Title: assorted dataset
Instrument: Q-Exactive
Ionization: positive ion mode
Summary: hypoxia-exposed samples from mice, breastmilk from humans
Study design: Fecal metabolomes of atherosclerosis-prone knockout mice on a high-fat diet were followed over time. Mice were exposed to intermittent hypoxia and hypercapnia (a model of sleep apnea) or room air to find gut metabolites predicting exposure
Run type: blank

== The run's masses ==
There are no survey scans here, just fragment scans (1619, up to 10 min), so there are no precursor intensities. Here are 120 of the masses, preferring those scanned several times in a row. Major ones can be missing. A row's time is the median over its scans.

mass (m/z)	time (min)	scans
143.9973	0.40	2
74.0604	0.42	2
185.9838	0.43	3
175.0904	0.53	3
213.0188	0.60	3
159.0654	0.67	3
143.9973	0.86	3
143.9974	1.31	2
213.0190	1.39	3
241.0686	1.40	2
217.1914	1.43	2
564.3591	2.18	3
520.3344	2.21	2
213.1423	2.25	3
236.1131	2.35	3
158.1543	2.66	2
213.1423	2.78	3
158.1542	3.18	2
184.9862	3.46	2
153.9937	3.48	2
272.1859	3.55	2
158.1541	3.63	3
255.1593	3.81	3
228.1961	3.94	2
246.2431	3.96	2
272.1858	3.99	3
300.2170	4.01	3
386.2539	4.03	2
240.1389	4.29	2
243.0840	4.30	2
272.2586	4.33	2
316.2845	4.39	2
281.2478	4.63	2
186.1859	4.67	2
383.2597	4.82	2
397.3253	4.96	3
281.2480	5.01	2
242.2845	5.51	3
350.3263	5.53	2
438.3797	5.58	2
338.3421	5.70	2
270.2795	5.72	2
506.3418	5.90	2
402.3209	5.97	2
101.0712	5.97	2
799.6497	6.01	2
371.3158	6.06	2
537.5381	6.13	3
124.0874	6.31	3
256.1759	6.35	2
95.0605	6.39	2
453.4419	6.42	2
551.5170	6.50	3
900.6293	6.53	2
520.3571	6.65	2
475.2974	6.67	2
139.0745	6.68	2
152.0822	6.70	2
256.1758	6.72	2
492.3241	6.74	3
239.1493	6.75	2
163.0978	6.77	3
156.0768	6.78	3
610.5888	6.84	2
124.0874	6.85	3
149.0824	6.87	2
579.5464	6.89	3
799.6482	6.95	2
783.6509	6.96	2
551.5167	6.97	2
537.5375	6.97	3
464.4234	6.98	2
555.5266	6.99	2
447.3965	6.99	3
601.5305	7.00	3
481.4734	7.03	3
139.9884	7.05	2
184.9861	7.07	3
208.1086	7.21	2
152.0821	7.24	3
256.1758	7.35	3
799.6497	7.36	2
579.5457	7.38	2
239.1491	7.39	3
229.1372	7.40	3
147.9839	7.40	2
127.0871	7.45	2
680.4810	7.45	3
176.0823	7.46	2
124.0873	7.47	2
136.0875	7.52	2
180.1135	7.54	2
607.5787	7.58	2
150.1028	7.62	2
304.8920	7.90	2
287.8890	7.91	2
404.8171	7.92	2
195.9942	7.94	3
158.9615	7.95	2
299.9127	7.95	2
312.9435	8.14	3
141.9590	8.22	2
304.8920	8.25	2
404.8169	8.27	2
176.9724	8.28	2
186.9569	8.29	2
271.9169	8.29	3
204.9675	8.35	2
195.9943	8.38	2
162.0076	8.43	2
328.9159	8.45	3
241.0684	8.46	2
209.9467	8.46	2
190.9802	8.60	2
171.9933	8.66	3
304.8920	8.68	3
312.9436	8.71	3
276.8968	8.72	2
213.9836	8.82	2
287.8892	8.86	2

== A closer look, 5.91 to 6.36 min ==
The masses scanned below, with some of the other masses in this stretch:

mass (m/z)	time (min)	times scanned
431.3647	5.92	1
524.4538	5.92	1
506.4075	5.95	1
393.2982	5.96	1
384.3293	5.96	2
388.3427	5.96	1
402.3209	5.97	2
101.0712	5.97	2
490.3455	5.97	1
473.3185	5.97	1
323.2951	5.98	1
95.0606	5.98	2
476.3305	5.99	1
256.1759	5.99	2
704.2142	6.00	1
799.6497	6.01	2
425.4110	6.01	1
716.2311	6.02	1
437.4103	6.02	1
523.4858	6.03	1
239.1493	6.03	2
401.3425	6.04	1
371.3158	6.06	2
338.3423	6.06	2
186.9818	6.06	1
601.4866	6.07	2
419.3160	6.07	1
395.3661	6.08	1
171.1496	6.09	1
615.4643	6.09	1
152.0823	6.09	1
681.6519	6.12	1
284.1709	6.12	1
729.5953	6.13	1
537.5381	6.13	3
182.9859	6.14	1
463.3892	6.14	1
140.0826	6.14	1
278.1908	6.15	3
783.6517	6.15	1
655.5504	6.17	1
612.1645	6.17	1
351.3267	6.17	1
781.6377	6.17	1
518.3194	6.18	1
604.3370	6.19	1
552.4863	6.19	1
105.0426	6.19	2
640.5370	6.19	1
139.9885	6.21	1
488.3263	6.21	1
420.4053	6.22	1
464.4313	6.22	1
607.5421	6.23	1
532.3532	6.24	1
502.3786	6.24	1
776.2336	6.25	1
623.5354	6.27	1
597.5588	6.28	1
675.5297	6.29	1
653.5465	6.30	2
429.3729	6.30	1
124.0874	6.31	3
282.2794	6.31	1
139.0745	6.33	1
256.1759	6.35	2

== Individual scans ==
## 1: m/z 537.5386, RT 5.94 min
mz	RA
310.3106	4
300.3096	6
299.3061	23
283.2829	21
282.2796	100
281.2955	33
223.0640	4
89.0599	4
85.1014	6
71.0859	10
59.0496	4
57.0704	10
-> Tentatively N-[2-(hexadecanoylamino)ethyl]hexadecanamide, CCCCCCCCCCCCCCCC(=O)NCCNC(=O)CCCCCCCCCCCCCCC or a related isomer (C34H68N2O2, [M+H]+).
Assigned peaks: 57.0704 C4H9+; 59.0496 C3H7O+; 71.0859 C5H11+; 85.1014 C6H13+; 281.2955 C18H37N2+; 282.2796 C18H36NO+; 299.3061 C18H39N2O+; 310.3106 C20H40NO+

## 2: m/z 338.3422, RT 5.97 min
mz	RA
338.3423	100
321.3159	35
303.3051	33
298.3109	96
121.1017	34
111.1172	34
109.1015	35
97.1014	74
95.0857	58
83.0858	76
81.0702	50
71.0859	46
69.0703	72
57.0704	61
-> Tentatively the lipid FA 22:1 amide (C22H43NO, [M+H]+).
Assigned peaks: 57.0704 C4H9+; 69.0703 C5H9+; 71.0859 C5H11+; 81.0702 C6H9+; 83.0858 C6H11+; 95.0857 C7H11+; 97.1014 C7H13+; 109.1015 C8H13+; 111.1172 C8H15+; 121.1017 C9H13+; 298.3109 C19H40NO+ loss of C3H4; 303.3051 C22H39+ loss of H2O + NH3; 321.3159 C22H41O+ loss of NH3; 338.3423 C22H44NO+ (precursor)

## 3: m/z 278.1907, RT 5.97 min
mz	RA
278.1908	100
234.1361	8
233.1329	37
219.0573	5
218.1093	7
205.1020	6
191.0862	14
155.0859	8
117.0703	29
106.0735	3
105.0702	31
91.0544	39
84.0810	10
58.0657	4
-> [M+H]+ of Amitriptyline (C20H23N); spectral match. CN(C)CCC=C1c2ccccc2CCc2ccccc21.
Assigned peaks: 58.0657 C3H8N+ dimethyliminium; 84.0810 C5H10N+ loss of C15H14; 91.0544 C7H7+ benzyl/tropylium; 105.0702 C8H9+ loss of C12H15N; 117.0703 C9H9+ loss of C11H15N; 155.0859 C12H11+ loss of C8H13N; 191.0862 C15H11+ loss of C5H13N; 205.1020 C16H13+ (piece *C=C1c2ccccc2CCc2ccccc21); 218.1093 C17H14+•; 233.1329 C18H17+ loss of C2H7N; 278.1908 C20H24N+ (precursor)

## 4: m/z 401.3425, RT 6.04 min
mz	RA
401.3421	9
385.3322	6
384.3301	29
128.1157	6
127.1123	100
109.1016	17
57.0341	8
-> C27H45O2+; most likely C27H44O2 as [M+H]+. No structure assigned. Likely class: Steroids and steroid derivatives.
Assigned peaks: 57.0341 C3H5O+; 109.1016 C8H13+; 127.1123 C8H15O+; 401.3421 C27H45O2+ (precursor)
Chance of each structure for C27H44O2 [M+H]+: CC(C)C(=O)CCC(C)C1C(O)CC2C3CC=C4CCCCC4(C)C3CCC21C, p=0.10; CC(CC=CC(C)(C)O)C1CCC2C3CC=C4CC(O)CCC4(C)C3CCC12C, p=0.05; CC(C)C(=O)CCC(C)C1CCC2C3CCC4CC(=O)CCC4(C)C3CCC12C, p=0.04; CC(C)C(=O)CCC(C)C1CCC2C3=CCC4CC(O)CCC4(C)C3CCC21C, p=0.04; not listed, p=0.77

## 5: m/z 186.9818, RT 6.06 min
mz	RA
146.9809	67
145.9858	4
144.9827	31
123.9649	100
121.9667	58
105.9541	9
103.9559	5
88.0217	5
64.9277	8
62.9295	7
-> Likely inorganic or metal-containing ion.

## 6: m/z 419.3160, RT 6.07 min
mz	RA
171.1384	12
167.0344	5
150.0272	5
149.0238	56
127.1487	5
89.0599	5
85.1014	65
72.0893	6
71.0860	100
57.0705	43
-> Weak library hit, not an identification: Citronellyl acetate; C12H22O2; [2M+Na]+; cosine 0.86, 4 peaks. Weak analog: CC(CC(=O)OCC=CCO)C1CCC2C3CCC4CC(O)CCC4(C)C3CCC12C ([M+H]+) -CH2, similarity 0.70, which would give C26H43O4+. Candidate ion formulas, none certain: C26H43O4+, score 0.74. If C26H43O4+: fragments: 171.1384 C10H19O2+, 167.0344 C8H7O4+, 149.0238 C8H5O3+, 127.1487 C9H19+, 85.1014 C6H13+, 71.0860 C5H11+, 57.0705 C4H9+.

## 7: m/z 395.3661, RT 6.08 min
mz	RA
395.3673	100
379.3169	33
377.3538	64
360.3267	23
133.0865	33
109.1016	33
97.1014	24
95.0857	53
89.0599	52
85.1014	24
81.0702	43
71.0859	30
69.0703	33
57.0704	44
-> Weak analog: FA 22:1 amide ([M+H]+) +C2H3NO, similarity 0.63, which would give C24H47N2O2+. Fragments with one fitting formula: 133.0865 C6H13O3+, 109.1016 C8H13+, 97.1014 C7H13+, 95.0857 C7H11+, 89.0599 C4H9O2+, 85.1014 C6H13+, 81.0702 C6H9+, 71.0859 C5H11+, 69.0703 C5H9+, 57.0704 C4H9+.

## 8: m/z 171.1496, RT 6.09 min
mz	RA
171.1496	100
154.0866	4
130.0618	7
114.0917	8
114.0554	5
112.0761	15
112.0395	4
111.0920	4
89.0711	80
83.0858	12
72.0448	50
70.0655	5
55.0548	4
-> C9H19N2O+; most likely C9H18N2O as [M+H]+. No structure assigned.
Assigned peaks: 55.0548 C4H7+ loss of C5H12N2O; 70.0655 C4H8N+ loss of C5H11NO; 72.0448 C3H6NO+ loss of C6H13N; 83.0858 C6H11+ loss of C3H8N2O; 89.0711 C3H9N2O+ loss of C6H10; 111.0920 C6H11N2+ loss of C3H8O; 112.0761 C6H10NO+ loss of C3H9N; 114.0917 C6H12NO+ loss of C3H7N; 171.1496 C9H19N2O+ (precursor)
Chance of each structure for C9H18N2O [M+H]+: 3-Cyclohexyl-1,1-dimethylurea, CN(C)C(=O)NC1CCCCC1, p=0.27; not listed, p=0.73

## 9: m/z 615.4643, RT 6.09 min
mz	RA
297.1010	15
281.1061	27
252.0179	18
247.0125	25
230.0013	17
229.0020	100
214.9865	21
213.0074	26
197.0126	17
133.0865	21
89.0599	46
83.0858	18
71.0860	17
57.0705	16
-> Fragments with one fitting formula: 133.0865 C6H13O3+, 89.0599 C4H9O2+, 83.0858 C6H11+, 71.0860 C5H11+, 57.0705 C4H9+.

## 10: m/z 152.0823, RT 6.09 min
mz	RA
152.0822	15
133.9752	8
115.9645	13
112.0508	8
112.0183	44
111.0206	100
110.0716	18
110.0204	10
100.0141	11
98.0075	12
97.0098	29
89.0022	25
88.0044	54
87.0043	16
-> Tentative composition C7H10N3O+. A better scan would help confirm this. Much of the strong signal is not assigned to this ion.

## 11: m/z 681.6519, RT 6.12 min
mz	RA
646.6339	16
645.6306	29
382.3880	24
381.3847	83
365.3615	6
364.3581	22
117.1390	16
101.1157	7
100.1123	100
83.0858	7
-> Tentatively CCCCCCC(O)CCCCCCCCCCC(=O)NCCCCCCNC(=O)CCCCCCCCCCC(O)CCCCCC or a related isomer (C42H84N2O4, [M+H]+). Likely class: Fatty Acyls.
Assigned peaks: 83.0858 C6H11+; 100.1123 C6H14N+; 117.1390 C6H17N2+; 364.3581 C24H46NO+; 381.3847 C24H49N2O+; 645.6306 C42H81N2O2+ loss of 2 H2O

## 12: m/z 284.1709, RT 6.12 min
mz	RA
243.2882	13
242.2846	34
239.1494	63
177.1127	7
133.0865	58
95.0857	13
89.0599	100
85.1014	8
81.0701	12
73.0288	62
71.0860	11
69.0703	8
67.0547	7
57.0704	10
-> C11H26NO7+; most likely C11H22O7 as [M+NH4]+. No structure assigned. Likely class: Carboxylic acids and derivatives.
Assigned peaks: 57.0704 C4H9+; 67.0547 C5H7+; 69.0703 C5H9+; 71.0860 C5H11+; 73.0288 C3H5O2+; 81.0701 C6H9+; 85.1014 C6H13+ loss of C5H13NO7; 89.0599 C4H9O2+ loss of C7H17NO5; 95.0857 C7H11+; 133.0865 C6H13O3+ loss of C5H13NO4; 177.1127 C8H17O4+ loss of C3H9NO3; 239.1494 C10H23O6+ loss of CH3NO
Chance of each structure for C11H22O7 [M+NH4]+: O=COCCOCCOCCOCCOCCO (in silico), p=0.21; not listed, p=0.79

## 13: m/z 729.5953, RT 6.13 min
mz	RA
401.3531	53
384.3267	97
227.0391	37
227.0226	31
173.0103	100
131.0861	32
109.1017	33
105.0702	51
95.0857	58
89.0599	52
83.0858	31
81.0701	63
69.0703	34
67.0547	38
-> Fragments with one fitting formula: 131.0861 C10H11+, 109.1017 C8H13+, 105.0702 C8H9+, 95.0857 C7H11+, 89.0599 C4H9O2+, 83.0858 C6H11+, 81.0701 C6H9+, 69.0703 C5H9+, 67.0547 C5H7+.

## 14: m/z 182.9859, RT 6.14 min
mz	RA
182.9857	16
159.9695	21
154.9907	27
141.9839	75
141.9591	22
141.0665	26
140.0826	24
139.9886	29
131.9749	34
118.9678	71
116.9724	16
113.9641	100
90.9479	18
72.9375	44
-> Likely inorganic or metal-containing ion.

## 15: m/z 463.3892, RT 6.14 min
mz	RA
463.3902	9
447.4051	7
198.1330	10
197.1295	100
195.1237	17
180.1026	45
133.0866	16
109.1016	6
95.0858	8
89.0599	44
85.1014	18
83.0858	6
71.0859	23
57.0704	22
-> Fragments with one fitting formula: 133.0866 C6H13O3+, 109.1016 C8H13+, 95.0858 C7H11+, 89.0599 C4H9O2+, 85.1014 C6H13+, 83.0858 C6H11+, 71.0859 C5H11+, 57.0704 C4H9+.

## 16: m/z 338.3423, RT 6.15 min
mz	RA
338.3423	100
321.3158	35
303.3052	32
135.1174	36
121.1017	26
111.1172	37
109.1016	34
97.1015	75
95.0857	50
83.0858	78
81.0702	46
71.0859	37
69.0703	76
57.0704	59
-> C22H43NO, seen as [M+H]+: FA 22:1 amide. Class: fatty acid amide.
Assigned peaks: 57.0704 C4H9+; 69.0703 C5H9+; 71.0859 C5H11+; 81.0702 C6H9+; 83.0858 C6H11+; 95.0857 C7H11+; 97.1015 C7H13+; 109.1016 C8H13+; 111.1172 C8H15+; 121.1017 C9H13+; 135.1174 C10H15+; 303.3052 C22H39+ loss of H2O + NH3; 321.3158 C22H41O+ loss of NH3; 338.3423 C22H44NO+ (precursor)

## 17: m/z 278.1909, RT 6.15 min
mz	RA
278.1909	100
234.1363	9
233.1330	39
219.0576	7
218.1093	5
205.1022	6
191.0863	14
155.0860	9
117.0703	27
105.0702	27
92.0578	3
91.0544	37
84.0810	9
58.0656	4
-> The ion is C20H24N+. Likely class: Dibenzocycloheptenes.
Assigned peaks: 58.0656 C3H8N+; 84.0810 C5H10N+ loss of C15H14; 91.0544 C7H7+ loss of C13H17N; 105.0702 C8H9+ loss of C12H15N; 117.0703 C9H9+ loss of C11H15N; 155.0860 C12H11+ loss of C8H13N; 191.0863 C15H11+ loss of C5H13N; 205.1022 C16H13+ loss of C4H11N; 218.1093 C17H14+•; 233.1330 C18H17+ loss of C2H7N; 278.1909 C20H24N+ (precursor)

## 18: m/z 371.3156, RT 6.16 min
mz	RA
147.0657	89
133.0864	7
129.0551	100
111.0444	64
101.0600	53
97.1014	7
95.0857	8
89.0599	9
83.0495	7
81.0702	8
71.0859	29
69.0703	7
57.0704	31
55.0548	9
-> Level 3: C22H42O4 | [M+H]+ | Di(2-ethylhexyl) adipate or isomer | C(=O)(CCCCC(=O)OCC(CC)CCCC)OCC(CC)CCCC. Belongs to Lipids and lipid-like molecules / Fatty Acyls.
Assigned peaks: 55.0548 C4H7+; 57.0704 C4H9+; 71.0859 C5H11+; 83.0495 C5H7O+; 101.0600 C5H9O2+; 111.0444 C6H7O2+; 129.0551 C6H9O3+; 147.0657 C6H11O4+

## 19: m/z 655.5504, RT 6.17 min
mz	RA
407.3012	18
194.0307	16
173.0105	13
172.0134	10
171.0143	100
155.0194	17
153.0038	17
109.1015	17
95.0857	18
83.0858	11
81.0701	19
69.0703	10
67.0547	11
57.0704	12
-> Fragments with one fitting formula: 109.1015 C8H13+, 95.0857 C7H11+, 83.0858 C6H11+, 81.0701 C6H9+, 69.0703 C5H9+, 67.0547 C5H7+, 57.0704 C4H9+.

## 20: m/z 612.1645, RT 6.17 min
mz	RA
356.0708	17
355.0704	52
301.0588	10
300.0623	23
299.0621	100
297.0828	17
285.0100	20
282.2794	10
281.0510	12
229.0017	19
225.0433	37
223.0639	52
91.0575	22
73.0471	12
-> No annotation.

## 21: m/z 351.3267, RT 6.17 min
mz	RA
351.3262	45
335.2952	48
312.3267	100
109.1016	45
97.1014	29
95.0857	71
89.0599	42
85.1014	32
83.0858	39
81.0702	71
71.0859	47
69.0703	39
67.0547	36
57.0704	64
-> Tentative composition C23H43O2+.
Assigned peaks: 57.0704 C4H9+; 67.0547 C5H7+; 69.0703 C5H9+; 71.0859 C5H11+; 81.0702 C6H9+; 83.0858 C6H11+; 85.1014 C6H13+; 95.0857 C7H11+; 97.1014 C7H13+; 109.1016 C8H13+; 335.2952 C22H39O2+ loss of CH4; 351.3262 C23H43O2+ (precursor)

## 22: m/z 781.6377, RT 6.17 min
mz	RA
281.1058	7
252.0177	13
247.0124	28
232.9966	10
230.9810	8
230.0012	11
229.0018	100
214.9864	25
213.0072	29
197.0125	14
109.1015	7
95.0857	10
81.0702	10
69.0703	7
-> Fragments with one fitting formula: 109.1015 C8H13+, 95.0857 C7H11+, 81.0702 C6H9+, 69.0703 C5H9+.

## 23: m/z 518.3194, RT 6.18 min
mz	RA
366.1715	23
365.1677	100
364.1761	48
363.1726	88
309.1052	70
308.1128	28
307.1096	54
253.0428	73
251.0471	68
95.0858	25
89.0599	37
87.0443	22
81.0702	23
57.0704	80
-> Fragments with one fitting formula: 95.0858 C7H11+, 89.0599 C4H9O2+, 87.0443 C4H7O2+, 81.0702 C6H9+, 57.0704 C4H9+.

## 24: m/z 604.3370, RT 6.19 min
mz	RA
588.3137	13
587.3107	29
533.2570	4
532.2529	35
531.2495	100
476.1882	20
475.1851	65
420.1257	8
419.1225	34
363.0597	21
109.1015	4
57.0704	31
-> Candidate ion formulas, none certain: C33H47N3NaO6+, score 0.10. Neutral losses: NH3 to 587.3107. Fragments with one fitting formula: 57.0704 C4H9+.

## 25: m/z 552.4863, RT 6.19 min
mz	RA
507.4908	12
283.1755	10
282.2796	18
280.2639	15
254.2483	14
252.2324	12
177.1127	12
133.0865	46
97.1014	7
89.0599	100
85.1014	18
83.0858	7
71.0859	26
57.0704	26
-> Tentatively CCCCCCCCCCCCCCCCCCOCCOCCOCCOCCOCCOCCO or a related isomer (C30H62O7, [M+NH4]+). Likely class: Organooxygen compounds.
Assigned peaks: 57.0704 C4H9+; 71.0859 C5H11+; 83.0858 C6H11+; 85.1014 C6H13+; 97.1014 C7H13+; 252.2324 C16H30NO+; 254.2483 C16H32NO+; 280.2639 C18H34NO+; 282.2796 C18H36NO+; 283.1755 C12H27O7+

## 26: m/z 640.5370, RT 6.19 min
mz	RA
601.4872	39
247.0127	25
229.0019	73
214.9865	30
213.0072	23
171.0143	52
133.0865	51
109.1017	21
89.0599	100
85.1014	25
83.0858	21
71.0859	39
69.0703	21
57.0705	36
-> Tentatively CCCCCCCCCCCCCCCCCCOCCOCCOCCOCCOCCOCCOCCOCCO or a related isomer (C34H70O9, [M+NH4]+).
Assigned peaks: 57.0705 C4H9+; 69.0703 C5H9+; 71.0859 C5H11+; 83.0858 C6H11+; 85.1014 C6H13+; 109.1017 C8H13+

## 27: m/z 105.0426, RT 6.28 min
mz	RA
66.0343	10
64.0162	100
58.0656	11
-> The ion is C4H6N2Na+. This ion alone may not settle the call.
Assigned peaks: 64.0162 C2H3NNa+ loss of C2H3N; 66.0343 C4H4N+ loss of H2NNa

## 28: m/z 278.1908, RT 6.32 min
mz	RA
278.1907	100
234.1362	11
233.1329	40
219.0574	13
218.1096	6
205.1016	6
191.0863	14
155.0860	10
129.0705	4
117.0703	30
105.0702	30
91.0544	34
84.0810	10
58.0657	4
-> The ion is C20H24N+. Likely class: Dibenzocycloheptenes.
Assigned peaks: 58.0657 C3H8N+; 84.0810 C5H10N+ loss of C15H14; 91.0544 C7H7+ loss of C13H17N; 105.0702 C8H9+ loss of C12H15N; 117.0703 C9H9+ loss of C11H15N; 129.0705 C10H9+ loss of C10H15N; 155.0860 C12H11+ loss of C8H13N; 191.0863 C15H11+ loss of C5H13N; 205.1016 C16H13+ loss of C4H11N; 218.1096 C17H14+•; 233.1329 C18H17+ loss of C2H7N; 278.1907 C20H24N+ (precursor)

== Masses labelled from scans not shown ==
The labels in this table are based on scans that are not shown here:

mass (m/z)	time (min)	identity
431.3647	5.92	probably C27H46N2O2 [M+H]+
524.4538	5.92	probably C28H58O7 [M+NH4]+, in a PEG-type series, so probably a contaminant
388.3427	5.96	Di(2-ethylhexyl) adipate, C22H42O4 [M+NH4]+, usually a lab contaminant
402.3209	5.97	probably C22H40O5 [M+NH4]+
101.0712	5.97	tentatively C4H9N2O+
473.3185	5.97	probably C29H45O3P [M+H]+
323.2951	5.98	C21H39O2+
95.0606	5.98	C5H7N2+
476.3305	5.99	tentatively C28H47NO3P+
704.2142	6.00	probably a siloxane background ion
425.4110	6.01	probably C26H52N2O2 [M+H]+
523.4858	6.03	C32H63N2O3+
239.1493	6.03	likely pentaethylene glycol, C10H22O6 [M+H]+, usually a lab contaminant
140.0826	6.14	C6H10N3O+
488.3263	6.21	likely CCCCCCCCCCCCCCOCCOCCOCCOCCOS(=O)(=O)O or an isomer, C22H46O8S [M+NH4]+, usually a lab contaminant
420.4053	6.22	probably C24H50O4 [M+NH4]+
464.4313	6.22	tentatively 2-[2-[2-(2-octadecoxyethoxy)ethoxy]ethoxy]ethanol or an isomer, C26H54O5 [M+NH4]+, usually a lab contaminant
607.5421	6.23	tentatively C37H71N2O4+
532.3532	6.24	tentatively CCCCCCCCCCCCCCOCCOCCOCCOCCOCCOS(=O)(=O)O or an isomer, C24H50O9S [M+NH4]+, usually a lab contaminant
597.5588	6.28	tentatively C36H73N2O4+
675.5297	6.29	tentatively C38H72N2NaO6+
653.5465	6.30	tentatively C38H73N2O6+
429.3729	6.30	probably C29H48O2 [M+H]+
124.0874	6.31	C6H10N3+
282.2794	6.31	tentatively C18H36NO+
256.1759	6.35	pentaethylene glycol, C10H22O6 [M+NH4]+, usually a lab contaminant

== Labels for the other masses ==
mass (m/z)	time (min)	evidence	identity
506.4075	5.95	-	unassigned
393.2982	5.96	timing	probably [M+Na]+ of the molecule that gives 388.3427 (Di(2-ethylhexyl) adipate), usually a lab contaminant
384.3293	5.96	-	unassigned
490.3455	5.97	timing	probably [M+NH4]+ of the molecule that gives 473.3185 (C29H45O3P)
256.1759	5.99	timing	probably [M+NH4]+ of the molecule that gives 239.1493 (likely pentaethylene glycol), usually a lab contaminant
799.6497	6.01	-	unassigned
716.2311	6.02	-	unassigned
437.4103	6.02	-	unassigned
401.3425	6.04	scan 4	probably C27H44O2 [M+H]+
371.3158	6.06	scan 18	tentatively Di(2-ethylhexyl) adipate or an isomer, C22H42O4 [M+H]+, usually a lab contaminant
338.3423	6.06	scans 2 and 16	putatively FA 22:1 amide, C22H43NO [M+H]+, usually a lab contaminant
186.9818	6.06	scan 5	probably an inorganic or metal-containing ion
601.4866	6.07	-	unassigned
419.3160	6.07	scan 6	unassigned
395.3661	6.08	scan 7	unassigned
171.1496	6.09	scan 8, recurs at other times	probably C9H18N2O [M+H]+ (perhaps background, or a peak's tail)
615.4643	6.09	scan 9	unassigned
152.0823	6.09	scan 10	tentatively C7H10N3O+ (the spectrum may be mixed)
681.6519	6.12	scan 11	tentatively CCCCCCC(O)CCCCCCCCCCC(=O)NCCCCCCNC(=O)CCCCCCCCCCC(O)CCCCCC or an isomer, C42H84N2O4 [M+H]+, usually a lab contaminant
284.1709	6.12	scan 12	probably C11H22O7 [M+NH4]+
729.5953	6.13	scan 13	unassigned
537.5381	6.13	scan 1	tentatively N-[2-(hexadecanoylamino)ethyl]hexadecanamide or an isomer, C34H68N2O2 [M+H]+, usually a lab contaminant
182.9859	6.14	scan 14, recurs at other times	probably an inorganic or metal-containing ion (perhaps background, or a peak's tail)
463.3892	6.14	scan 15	unassigned
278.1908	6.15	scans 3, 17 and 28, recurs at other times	putatively Amitriptyline, C20H23N [M+H]+ (perhaps background, or a peak's tail)
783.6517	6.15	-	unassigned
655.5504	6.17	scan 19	unassigned
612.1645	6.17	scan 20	unassigned
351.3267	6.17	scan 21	tentatively C23H43O2+
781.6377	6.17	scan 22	unassigned
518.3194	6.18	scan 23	unassigned
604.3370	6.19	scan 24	unassigned
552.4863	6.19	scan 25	tentatively CCCCCCCCCCCCCCCCCCOCCOCCOCCOCCOCCOCCO or an isomer, C30H62O7 [M+NH4]+, usually a lab contaminant
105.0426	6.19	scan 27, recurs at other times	probably C4H6N2Na+ (perhaps background, or a peak's tail)
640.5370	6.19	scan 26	tentatively CCCCCCCCCCCCCCCCCCOCCOCCOCCOCCOCCOCCOCCOCCO or an isomer, C34H70O9 [M+NH4]+, usually a lab contaminant
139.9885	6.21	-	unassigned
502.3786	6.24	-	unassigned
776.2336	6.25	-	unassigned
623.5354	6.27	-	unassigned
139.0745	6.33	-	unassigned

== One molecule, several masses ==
- At 5.96 min, 2 masses probably come from one molecule, Di(2-ethylhexyl) adipate (C22H42O4), usually a lab contaminant: 388.3427 [M+NH4]+ and 393.2982 [M+Na]+.
- At 5.97 min, 2 masses probably come from one molecule, C29H45O3P: 473.3185 [M+H]+ and 490.3455 [M+NH4]+.
- At 6.03 min, 2 masses probably come from one molecule, likely pentaethylene glycol (C10H22O6), usually a lab contaminant: 239.1493 [M+H]+ and 256.1759 [M+NH4]+.